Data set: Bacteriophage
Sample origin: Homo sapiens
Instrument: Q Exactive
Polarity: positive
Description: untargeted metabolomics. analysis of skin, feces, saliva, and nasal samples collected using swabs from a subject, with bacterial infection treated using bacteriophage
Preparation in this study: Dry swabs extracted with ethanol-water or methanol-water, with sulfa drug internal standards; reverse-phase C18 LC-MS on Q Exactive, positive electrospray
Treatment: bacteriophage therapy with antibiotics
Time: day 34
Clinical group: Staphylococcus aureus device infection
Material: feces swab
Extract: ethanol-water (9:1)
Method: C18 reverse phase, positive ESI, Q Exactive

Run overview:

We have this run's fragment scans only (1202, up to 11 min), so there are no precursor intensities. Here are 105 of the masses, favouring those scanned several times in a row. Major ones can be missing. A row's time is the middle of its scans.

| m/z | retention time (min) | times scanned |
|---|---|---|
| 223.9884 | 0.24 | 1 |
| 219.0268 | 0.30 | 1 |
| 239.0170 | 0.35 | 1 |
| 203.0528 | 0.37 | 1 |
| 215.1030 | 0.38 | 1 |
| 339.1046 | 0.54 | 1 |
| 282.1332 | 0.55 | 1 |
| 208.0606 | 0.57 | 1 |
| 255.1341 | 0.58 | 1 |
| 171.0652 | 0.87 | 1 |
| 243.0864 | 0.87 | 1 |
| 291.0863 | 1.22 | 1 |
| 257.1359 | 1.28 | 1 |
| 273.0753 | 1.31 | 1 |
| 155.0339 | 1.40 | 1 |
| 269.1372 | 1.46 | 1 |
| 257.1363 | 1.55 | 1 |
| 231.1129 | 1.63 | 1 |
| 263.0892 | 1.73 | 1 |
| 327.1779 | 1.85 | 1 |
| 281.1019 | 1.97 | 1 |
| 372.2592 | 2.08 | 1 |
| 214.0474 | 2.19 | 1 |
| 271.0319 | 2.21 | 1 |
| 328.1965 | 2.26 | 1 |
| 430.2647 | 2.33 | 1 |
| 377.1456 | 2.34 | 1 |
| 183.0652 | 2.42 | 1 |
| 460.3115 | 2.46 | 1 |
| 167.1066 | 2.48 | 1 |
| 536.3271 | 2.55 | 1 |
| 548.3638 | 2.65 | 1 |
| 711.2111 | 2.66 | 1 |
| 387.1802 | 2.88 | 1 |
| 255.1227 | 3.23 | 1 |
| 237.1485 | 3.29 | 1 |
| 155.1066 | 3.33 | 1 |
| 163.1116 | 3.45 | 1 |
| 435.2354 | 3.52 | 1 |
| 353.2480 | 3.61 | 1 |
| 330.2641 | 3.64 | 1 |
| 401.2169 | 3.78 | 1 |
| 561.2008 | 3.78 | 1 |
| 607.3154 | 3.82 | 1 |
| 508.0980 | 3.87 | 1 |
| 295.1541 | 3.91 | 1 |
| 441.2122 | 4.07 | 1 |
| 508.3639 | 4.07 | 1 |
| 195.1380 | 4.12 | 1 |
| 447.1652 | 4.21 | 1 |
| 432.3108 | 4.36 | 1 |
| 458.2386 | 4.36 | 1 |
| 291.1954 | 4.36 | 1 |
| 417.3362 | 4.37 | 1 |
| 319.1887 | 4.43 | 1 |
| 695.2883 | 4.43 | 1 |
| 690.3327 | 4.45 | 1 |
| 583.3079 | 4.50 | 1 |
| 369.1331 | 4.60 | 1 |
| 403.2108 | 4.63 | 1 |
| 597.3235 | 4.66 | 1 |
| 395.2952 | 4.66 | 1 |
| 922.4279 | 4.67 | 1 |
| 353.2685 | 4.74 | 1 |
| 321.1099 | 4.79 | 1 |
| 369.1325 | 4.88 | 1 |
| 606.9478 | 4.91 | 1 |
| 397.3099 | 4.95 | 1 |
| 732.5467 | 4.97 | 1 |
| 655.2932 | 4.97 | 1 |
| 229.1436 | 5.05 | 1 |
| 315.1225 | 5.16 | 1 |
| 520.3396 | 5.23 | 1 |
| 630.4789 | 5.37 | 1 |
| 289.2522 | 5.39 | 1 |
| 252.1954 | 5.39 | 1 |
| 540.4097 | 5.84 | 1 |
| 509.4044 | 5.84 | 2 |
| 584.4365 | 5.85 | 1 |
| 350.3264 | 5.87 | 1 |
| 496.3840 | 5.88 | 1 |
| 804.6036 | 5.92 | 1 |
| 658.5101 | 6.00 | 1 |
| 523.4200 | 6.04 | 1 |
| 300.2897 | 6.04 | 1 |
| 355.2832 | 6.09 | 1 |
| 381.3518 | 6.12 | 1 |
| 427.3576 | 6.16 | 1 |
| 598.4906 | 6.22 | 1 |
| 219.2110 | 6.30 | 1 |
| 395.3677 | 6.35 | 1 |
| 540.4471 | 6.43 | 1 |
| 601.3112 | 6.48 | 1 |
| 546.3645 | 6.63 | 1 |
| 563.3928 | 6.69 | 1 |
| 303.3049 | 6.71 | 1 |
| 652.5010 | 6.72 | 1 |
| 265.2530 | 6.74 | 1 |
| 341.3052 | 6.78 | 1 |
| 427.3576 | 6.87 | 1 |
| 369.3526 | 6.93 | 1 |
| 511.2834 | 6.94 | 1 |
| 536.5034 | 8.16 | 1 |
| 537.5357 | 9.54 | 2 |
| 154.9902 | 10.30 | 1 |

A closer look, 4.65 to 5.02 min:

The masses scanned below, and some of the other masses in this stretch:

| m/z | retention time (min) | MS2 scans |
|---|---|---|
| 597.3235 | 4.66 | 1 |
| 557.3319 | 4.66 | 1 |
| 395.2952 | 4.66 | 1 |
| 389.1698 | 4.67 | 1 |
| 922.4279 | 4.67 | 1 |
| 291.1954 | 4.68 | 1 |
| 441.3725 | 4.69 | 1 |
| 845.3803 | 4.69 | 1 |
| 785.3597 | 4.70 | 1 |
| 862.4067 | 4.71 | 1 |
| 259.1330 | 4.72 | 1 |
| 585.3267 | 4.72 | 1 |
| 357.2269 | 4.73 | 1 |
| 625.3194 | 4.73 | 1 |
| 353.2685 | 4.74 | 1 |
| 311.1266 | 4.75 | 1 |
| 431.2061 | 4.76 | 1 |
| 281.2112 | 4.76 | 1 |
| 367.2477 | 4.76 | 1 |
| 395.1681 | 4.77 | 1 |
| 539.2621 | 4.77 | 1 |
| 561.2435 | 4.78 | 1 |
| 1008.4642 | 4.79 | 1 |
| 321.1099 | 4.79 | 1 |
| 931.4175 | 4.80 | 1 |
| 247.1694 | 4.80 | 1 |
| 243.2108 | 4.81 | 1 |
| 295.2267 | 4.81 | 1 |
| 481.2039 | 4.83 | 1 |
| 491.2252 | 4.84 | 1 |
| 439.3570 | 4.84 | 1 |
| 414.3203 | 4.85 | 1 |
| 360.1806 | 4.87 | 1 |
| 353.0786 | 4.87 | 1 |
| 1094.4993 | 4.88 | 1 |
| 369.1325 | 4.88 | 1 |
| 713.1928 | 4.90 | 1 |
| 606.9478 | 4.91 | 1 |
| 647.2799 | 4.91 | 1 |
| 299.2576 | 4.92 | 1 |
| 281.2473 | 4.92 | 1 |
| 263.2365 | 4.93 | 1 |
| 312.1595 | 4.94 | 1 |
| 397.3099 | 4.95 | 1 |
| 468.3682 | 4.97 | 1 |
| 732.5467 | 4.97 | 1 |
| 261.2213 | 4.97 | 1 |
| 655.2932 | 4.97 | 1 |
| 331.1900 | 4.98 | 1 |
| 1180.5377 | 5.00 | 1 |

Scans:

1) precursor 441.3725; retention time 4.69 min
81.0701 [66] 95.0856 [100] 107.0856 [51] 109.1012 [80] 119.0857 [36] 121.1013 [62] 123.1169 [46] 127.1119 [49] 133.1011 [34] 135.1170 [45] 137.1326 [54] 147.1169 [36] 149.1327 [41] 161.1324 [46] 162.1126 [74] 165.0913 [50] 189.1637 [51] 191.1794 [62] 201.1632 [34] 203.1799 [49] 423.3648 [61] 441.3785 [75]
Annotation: Low-mass fragments fit 165.0913 C10H13O2+, 162.1126 C7H16NO3+, 161.1324 C12H17+, 149.1327 C11H17+, 147.1169 C11H15+, 137.1326 C10H17+, 135.1170 C10H15+, 133.1011 C10H13+, 127.1119 C8H15O+, 123.1169 C9H15+, 121.1013 C9H13+, 119.0857 C9H11+, 109.1012 C8H13+, 107.0856 C8H11+, 95.0856 C7H11+, 81.0701 C6H9+. No formula scored well. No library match.

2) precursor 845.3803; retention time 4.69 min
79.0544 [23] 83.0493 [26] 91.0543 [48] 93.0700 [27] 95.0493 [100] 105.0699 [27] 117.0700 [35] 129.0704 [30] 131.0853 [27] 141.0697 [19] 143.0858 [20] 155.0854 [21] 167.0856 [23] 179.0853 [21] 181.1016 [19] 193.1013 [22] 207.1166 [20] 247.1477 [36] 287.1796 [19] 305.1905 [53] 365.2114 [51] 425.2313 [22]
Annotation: Low-mass fragments fit 155.0854 C12H11+, 143.0858 C11H11+, 141.0697 C11H9+, 131.0853 C10H11+, 129.0704 C10H9+, 117.0700 C9H9+, 105.0699 C8H9+, 95.0493 C6H7O+, 93.0700 C7H9+, 91.0543 C7H7+, 83.0493 C5H7O+, 79.0544 C6H7+. No formula scored well. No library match.

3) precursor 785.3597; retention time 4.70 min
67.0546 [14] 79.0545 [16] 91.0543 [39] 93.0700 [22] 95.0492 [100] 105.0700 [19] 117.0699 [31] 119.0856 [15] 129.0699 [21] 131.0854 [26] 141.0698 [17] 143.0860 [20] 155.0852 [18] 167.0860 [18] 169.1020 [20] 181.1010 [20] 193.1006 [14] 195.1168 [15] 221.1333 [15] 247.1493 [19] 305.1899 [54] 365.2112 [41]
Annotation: Low-mass fragments fit 167.0860 C13H11+, 155.0852 C12H11+, 143.0860 C11H11+, 141.0698 C11H9+, 131.0854 C10H11+, 129.0699 C10H9+, 119.0856 C9H11+, 117.0699 C9H9+, 105.0700 C8H9+, 95.0492 C6H7O+, 93.0700 C7H9+, 91.0543 C7H7+, 79.0545 C6H7+, 67.0546 C5H7+. No formula scored well. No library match.

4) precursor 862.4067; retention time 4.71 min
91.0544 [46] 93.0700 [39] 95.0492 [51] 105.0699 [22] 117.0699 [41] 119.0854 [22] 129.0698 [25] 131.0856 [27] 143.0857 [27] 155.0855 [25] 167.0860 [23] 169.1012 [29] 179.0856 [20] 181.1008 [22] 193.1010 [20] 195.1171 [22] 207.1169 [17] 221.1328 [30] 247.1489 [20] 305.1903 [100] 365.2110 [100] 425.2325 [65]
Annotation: Low-mass fragments fit 169.1012 C13H13+, 167.0860 C13H11+, 155.0855 C12H11+, 143.0857 C11H11+, 131.0856 C10H11+, 129.0698 C10H9+, 119.0854 C9H11+, 117.0699 C9H9+, 105.0699 C8H9+, 95.0492 C6H7O+, 93.0700 C7H9+, 91.0544 C7H7+. No formula scored well. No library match.

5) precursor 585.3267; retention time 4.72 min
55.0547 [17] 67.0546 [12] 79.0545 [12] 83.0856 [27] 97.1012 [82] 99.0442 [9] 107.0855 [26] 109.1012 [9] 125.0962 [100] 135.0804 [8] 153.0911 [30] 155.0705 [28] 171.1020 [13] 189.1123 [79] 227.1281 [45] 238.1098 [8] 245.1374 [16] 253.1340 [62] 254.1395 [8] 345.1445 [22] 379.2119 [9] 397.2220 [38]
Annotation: Best ion formula, uncertain: C30H49O11+.
Fragment ions: 55.0547: C4H7+; 67.0546: C5H7+; 79.0545: C6H7+; 83.0856: C6H11+; 97.1012: C7H13+; 99.0442: C5H7O2+; 107.0855: C8H11+; 109.1012: C8H13+; 125.0962: C8H13O+; 135.0804: C9H11O+; 153.0911: C9H13O2+; 155.0705: C8H11O3+; 171.1020: C9H15O3+; 189.1123: C9H17O4+; 227.1281: C12H19O4+; 379.2119: C21H31O6+; 397.2220: C21H33O7+

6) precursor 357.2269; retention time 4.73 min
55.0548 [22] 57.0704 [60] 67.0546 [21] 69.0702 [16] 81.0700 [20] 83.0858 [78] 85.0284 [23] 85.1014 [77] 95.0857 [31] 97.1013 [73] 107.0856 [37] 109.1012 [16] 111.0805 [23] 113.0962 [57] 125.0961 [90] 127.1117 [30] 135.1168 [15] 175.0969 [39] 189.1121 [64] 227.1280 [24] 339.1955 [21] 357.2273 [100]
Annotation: Candidate ion formulas, none certain: C19H33O6+ 0.85. Top candidate: [M+H]+ of C19H32O6. Under C19H33O6+: peaks explained: 227.1280 C12H19O4+, 189.1121 C9H17O4+, 175.0969 C8H15O4+, 135.1168 C10H15+, 127.1117 C8H15O+, 125.0961 C8H13O+, 113.0962 C7H13O+, 111.0805 C7H11O+, 109.1012 C8H13+, 107.0856 C8H11+, 97.1013 C7H13+, 95.0857 C7H11+, 85.1014 C6H13+, 85.0284 C4H5O2+, 83.0858 C6H11+, 81.0700 C6H9+, 69.0702 C5H9+, 67.0546 C5H7+, 57.0704 C4H9+, 55.0548 C4H7+. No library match. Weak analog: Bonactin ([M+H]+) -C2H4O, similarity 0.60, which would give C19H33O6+.

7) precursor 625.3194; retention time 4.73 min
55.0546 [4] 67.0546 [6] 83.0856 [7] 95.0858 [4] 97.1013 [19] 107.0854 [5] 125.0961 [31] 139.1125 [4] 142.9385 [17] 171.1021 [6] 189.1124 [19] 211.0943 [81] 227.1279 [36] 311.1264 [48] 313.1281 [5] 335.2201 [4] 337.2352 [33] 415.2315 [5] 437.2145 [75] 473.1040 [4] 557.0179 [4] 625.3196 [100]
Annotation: Best ion formula, uncertain: C30H50NaO12+.
Fragment ions: 55.0546: C4H7+; 67.0546: C5H7+; 83.0856: C6H11+; 95.0858: C7H11+; 97.1013: C7H13+; 107.0854: C8H11+; 125.0961: C8H13O+; 139.1125: C9H15O+; 171.1021: C9H15O3+; 189.1124: C9H17O4+; 211.0943: C9H16NaO4+; 227.1279: C12H19O4+; 335.2201: C18H32NaO4+; 337.2352: C18H34NaO4+; 415.2315: C19H36NaO8+; 437.2145: C21H34NaO8+; 625.3196: precursor

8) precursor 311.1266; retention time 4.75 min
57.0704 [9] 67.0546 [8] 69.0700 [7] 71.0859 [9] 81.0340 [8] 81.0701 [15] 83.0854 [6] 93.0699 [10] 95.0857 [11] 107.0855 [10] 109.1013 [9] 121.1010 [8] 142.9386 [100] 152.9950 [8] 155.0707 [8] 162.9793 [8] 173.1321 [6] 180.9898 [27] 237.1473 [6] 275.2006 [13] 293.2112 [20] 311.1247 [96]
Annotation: Low-mass fragments fit 173.1321 C13H17+, 155.0707 C8H11O3+, 121.1010 C9H13+, 109.1013 C8H13+, 107.0855 C8H11+, 95.0857 C7H11+, 93.0699 C7H9+, 83.0854 C6H11+, 81.0701 C6H9+, 81.0340 C5H5O+, 71.0859 C5H11+, 69.0700 C5H9+, 67.0546 C5H7+, 57.0704 C4H9+. No formula scored well. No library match.

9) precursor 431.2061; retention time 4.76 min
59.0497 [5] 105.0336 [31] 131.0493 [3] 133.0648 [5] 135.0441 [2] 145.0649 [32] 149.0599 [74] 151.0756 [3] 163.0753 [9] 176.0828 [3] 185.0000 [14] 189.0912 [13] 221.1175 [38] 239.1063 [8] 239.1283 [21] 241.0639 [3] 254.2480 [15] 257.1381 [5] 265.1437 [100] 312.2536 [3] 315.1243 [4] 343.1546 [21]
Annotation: Candidate ion formulas, none certain: C24H31O7+ 0.77. Top candidate: [M+H]+ of C24H30O7. Under C24H31O7+: assigned ions: 343.1546 C20H23O5+, 265.1437 C15H21O4+, 257.1381 C13H21O5+, 239.1283 C13H19O4+, 239.1063 C16H15O2+, 221.1175 C13H17O3+, 189.0912 C12H13O2+, 163.0753 C10H11O2+, 149.0599 C9H9O2+, 145.0649 C10H9O+, 133.0648 C9H9O+, 105.0336 C7H5O+, 59.0497 C3H7O+. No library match.

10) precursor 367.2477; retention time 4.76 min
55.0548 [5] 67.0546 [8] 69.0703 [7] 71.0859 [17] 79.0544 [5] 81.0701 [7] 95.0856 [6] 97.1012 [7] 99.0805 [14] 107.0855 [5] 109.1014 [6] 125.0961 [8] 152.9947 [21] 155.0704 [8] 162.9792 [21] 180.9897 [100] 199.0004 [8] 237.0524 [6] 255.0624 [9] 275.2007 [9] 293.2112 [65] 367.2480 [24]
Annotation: Best ion formula, uncertain: C21H35O5+. This scan alone may not settle the call. Some main peaks are unassigned, so the spectrum may be mixed.

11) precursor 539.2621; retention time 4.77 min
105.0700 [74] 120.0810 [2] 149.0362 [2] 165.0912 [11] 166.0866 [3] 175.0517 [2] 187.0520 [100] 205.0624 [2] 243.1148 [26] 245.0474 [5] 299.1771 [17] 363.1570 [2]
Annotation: Low-mass fragments fit 165.0912 C10H13O2+, 105.0700 C8H9+. No formula scored well. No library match.

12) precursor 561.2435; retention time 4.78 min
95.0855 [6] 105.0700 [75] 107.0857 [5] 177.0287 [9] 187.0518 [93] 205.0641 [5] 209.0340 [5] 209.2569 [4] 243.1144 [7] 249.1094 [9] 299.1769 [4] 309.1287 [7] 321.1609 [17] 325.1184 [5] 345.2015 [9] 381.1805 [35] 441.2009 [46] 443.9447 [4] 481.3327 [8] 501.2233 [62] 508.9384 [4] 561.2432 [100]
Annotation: Neutral losses: C2H4O2 to 501.2233, C6H12O6 to 381.1805. Low-mass fragments fit 107.0857 C8H11+, 105.0700 C8H9+, 95.0855 C7H11+. No formula scored well. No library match.

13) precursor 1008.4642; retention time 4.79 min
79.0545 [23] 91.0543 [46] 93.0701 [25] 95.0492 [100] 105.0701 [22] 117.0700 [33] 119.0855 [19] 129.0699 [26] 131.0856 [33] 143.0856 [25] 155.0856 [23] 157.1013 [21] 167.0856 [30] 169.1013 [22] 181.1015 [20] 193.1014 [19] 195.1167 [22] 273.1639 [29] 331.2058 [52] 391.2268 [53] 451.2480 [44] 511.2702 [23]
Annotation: Low-mass fragments fit 169.1013 C13H13+, 157.1013 C12H13+, 155.0856 C12H11+, 143.0856 C11H11+, 131.0856 C10H11+, 129.0699 C10H9+, 119.0855 C9H11+, 117.0700 C9H9+, 105.0701 C8H9+, 95.0492 C6H7O+, 93.0701 C7H9+, 91.0543 C7H7+, 79.0545 C6H7+. No formula scored well. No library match.

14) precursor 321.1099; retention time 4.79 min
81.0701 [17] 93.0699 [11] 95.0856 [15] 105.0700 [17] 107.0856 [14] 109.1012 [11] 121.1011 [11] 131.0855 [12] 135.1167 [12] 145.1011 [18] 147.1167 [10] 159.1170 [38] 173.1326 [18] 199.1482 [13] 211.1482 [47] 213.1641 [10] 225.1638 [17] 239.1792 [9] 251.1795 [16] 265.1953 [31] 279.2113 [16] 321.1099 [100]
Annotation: Best ion formula, uncertain: C15H22KO5+. This scan alone may not settle the call. Confidence 0.80.
Fragment ions: 81.0701: C6H9+; 93.0699: C7H9+; 95.0856: C7H11+; 105.0700: C8H9+; 107.0856: C8H11+; 109.1012: C8H13+; 121.1011: C9H13+; 131.0855: C10H11+; 135.1167: C10H15+; 145.1011: C11H13+; 147.1167: C11H15+; 159.1170: C12H15+; 173.1326: C13H17+; 321.1099: precursor

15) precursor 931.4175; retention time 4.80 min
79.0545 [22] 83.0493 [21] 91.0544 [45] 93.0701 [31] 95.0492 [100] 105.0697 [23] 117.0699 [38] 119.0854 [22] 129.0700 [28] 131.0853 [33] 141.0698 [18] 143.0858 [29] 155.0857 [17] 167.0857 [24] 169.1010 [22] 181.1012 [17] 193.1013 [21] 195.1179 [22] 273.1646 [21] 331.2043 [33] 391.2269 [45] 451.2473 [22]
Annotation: Low-mass fragments fit 169.1010 C13H13+, 155.0857 C12H11+, 143.0858 C11H11+, 141.0698 C11H9+, 131.0853 C10H11+, 129.0700 C10H9+, 119.0854 C9H11+, 117.0699 C9H9+, 105.0697 C8H9+, 95.0492 C6H7O+, 93.0701 C7H9+, 91.0544 C7H7+, 83.0493 C5H7O+, 79.0545 C6H7+. No formula scored well. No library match.

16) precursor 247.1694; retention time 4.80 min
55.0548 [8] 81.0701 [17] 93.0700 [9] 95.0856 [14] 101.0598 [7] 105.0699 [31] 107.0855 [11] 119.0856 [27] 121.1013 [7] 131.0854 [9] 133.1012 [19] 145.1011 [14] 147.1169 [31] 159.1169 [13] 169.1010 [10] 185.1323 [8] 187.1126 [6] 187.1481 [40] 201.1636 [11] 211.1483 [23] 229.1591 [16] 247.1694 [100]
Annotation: The ion is C16H23O2+. Confidence 1.00.
Fragment ions: 55.0548: C4H7+; 81.0701: C6H9+; 93.0700: C7H9+; 95.0856: C7H11+; 101.0598: C5H9O2+; 105.0699: C8H9+; 107.0855: C8H11+; 119.0856: C9H11+; 121.1013: C9H13+; 131.0854: C10H11+; 133.1012: C10H13+; 145.1011: C11H13+; 147.1169: C11H15+; 159.1169: C12H15+ (loss of C4H8O2); 169.1010: C13H13+; 185.1323: C14H17+ (loss of C2H6O2); 187.1126: C13H15O+ (loss of C3H8O); 187.1481: C14H19+ (loss of C2H4O2); 201.1636: C15H21+ (loss of CH2O2); 211.1483: C16H19+ (loss of 2 H2O); 229.1591: C16H21O+ (loss of H2O); 247.1694: precursor

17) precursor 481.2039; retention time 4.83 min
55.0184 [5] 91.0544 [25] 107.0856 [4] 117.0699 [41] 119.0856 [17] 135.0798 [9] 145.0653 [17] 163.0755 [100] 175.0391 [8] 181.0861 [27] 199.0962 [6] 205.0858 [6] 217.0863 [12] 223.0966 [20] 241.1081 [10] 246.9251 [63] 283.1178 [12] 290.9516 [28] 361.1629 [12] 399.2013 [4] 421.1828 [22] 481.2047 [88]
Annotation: Best ion formula, uncertain: C22H34NaO10+. The call may need more than this one scan. Confidence 0.55.
Fragment ions: 55.0184: C3H3O+; 91.0544: C7H7+; 107.0856: C8H11+; 117.0699: C9H9+; 119.0856: C9H11+; 135.0798: C9H11O+; 145.0653: C10H9O+; 163.0755: C10H11O2+; 175.0391: C10H7O3+; 181.0861: C10H13O3+; 199.0962: C10H15O4+; 205.0858: C12H13O3+; 217.0863: C13H13O3+; 223.0966: C12H15O4+; 241.1081: C12H17O5+; 283.1178: C14H19O6+; 361.1629: C18H26NaO6+; 399.2013: C20H31O8+ (loss of C2H3NaO2); 421.1828: C20H30NaO8+ (loss of C2H4O2); 481.2047: precursor

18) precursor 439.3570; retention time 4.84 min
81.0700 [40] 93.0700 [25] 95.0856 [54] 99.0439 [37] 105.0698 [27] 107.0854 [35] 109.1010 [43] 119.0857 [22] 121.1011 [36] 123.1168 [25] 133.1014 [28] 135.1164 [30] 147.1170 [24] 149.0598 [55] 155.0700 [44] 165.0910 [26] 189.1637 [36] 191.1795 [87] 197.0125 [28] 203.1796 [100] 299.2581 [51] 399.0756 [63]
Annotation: The ion is C30H47O2+. Confidence 1.00.
Fragment ions: 81.0700: C6H9+; 93.0700: C7H9+; 95.0856: C7H11+; 99.0439: C5H7O2+; 105.0698: C8H9+; 107.0854: C8H11+; 109.1010: C8H13+; 119.0857: C9H11+; 121.1011: C9H13+; 123.1168: C9H15+; 133.1014: C10H13+; 135.1164: C10H15+; 147.1170: C11H15+; 149.0598: C9H9O2+; 165.0910: C10H13O2+; 189.1637: C14H21+; 191.1795: C14H23+; 203.1796: C15H23+
Possible structures (probability): Ursolic acid, CC1CCC2(C(=O)O)CCC3(C)C(=CCC4C5(C)CCC(O)C(C)(C)C5CCC43C)C2C1C as [M+H-H2O]+: 24%; Oleanolic acid, CC1(C)CCC2(C(=O)O)CCC3(C)C(=CCC4C5(C)CCC(O)C(C)(C)C5CCC43C)C2C1 as [M+H-H2O]+: 10%; Ursolic acid (Malol), CC1CC(C(=O)O)C2CCC3(C)C(=CCC4C5(C)CCC(O)C(C)(C)C5CCC43C)C2C1C as [M+H-H2O]+: 7%; CC1CCC2(C(=O)O)CCC3(C)C(=CCC4C5(C)CC=CC(C)(C)C5CCC43C)C2C1C as [M+H]+: 6%; Oleanolic Acid (Caryophyllin), CC1(C)CC(C(=O)O)C2CCC3(C)C(=CCC4C5(C)CCC(O)C(C)(C)C5CCC43C)C2C1 as [M+H-H2O]+: 5%; not listed: 48%

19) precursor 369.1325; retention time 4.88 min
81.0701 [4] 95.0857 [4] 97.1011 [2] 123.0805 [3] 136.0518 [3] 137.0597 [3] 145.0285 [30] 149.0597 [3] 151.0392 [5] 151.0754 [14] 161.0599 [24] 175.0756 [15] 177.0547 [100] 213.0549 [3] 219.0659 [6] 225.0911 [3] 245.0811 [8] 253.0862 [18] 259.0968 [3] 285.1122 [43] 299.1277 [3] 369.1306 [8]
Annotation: Neutral formula C21H20O6 ([M+H]+); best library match curcumin, SMILES COc1cc(C=CC(=O)CC(=O)C=Cc2ccc(O)c(OC)c2)ccc1O. Could also be COc1ccc(C=CC(=O)CC(=O)C=Cc2cccc(O)c2OC)cc1O.
Fragment ions: 95.0857: C7H11+; 137.0597: C8H9O2+; 145.0285: C9H5O2+; 151.0392: C8H7O3+; 151.0754: C9H11O2+; 161.0599: C10H9O2+; 175.0756: C11H11O2+; 177.0547: C10H9O3+; 213.0549: C13H9O3+; 219.0659: C12H11O4+; 225.0911: C15H13O2+; 245.0811: C14H13O4+; 253.0862: C16H13O3+; 259.0968: C15H15O4+; 285.1122: C17H17O4+ (loss of C4H4O2); 369.1306: precursor

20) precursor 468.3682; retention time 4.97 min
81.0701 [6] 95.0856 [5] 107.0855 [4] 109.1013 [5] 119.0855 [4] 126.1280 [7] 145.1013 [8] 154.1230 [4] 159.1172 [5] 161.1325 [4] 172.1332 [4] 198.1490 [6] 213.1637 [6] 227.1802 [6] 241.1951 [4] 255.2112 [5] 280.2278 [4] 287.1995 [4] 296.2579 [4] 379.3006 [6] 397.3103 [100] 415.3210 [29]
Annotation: The ion is C27H50NO5+. Confidence 1.00. Class: Steroids and steroid derivatives.
Fragment ions: 81.0701: C6H9+; 95.0856: C7H11+; 109.1013: C8H13+; 119.0855: C9H11+; 145.1013: C11H13+; 154.1230: C9H16NO+; 159.1172: C12H15+; 161.1325: C12H17+; 172.1332: C9H18NO2+; 198.1490: C11H20NO2+; 213.1637: C16H21+; 227.1802: C17H23+; 255.2112: C19H27+; 296.2579: C18H34NO2+; 379.3006: C27H39O+; 397.3103: C27H41O2+; 415.3210: C27H43O3+ (loss of 2 H2O + NH3)

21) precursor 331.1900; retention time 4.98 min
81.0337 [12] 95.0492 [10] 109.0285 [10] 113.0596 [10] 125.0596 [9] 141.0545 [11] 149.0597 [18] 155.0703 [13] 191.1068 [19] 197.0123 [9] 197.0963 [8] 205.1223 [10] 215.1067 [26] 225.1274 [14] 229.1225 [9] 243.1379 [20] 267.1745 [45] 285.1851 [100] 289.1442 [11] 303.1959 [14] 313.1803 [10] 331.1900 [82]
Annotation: Level 3: C20H26O4 | [M+H]+ | carnosol or isomer | CC(C)c1cc2c(c(O)c1O)C13CCCC(C)(C)C1CC2OC3=O.
Fragment ions: 191.1068: C12H15O2+; 197.0963: C14H13O+; 205.1223: C13H17O2+; 215.1067: C14H15O2+; 225.1274: C16H17O+; 229.1225: C15H17O2+; 243.1379: C16H19O2+ (loss of C4H8O2); 267.1745: C19H23O+ (loss of CH2O2 + H2O); 285.1851: C19H25O2+ (loss of CH2O2); 289.1442: C17H21O4+ (loss of C3H6); 303.1959: C19H27O3+ (loss of CO); 313.1803: C20H25O3+ (loss of H2O); 331.1900: precursor

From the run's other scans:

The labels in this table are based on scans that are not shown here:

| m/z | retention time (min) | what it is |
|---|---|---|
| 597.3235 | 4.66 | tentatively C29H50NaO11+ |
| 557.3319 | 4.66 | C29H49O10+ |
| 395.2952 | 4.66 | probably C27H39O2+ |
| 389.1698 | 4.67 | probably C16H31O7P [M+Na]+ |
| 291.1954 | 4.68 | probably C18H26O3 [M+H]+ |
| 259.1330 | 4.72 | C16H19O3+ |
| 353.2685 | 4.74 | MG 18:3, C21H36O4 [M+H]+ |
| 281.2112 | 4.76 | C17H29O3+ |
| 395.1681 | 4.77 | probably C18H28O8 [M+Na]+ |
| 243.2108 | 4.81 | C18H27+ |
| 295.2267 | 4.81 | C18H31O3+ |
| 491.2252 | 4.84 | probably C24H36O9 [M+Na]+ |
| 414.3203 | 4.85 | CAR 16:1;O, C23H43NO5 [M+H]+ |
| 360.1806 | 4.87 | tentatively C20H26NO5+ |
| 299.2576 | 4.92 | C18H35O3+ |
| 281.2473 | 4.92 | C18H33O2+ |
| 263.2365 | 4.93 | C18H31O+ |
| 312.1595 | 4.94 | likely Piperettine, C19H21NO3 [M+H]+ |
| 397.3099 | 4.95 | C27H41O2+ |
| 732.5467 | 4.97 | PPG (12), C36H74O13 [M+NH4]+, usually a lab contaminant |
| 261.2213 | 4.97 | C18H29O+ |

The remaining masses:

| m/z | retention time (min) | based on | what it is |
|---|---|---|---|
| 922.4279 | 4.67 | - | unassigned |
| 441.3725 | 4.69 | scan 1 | unassigned |
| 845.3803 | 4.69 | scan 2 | unassigned |
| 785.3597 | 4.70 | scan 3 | unassigned |
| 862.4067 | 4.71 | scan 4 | unassigned |
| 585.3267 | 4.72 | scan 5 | tentatively C30H49O11+ |
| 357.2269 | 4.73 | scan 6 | unassigned |
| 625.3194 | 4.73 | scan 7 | tentatively C30H50NaO12+ |
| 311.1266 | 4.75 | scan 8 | unassigned |
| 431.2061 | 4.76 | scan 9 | unassigned |
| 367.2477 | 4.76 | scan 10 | tentatively C21H35O5+ (the spectrum may be mixed) |
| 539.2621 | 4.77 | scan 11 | unassigned |
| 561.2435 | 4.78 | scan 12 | unassigned |
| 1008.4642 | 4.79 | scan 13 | unassigned |
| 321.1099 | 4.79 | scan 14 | tentatively C15H22KO5+ |
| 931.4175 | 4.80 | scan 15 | unassigned |
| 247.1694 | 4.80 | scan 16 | C16H23O2+ |
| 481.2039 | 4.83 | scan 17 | tentatively C22H34NaO10+ |
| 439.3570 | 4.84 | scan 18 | C30H47O2+ |
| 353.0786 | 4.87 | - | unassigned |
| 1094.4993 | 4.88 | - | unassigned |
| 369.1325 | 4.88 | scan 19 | putatively curcumin or an isomer, C21H20O6 [M+H]+ |
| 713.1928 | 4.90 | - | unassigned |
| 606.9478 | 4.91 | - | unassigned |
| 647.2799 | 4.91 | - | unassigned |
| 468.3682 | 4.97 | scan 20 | C27H50NO5+ |
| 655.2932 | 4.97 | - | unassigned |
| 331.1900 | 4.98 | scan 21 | tentatively carnosol or an isomer, C20H26O4 [M+H]+ |
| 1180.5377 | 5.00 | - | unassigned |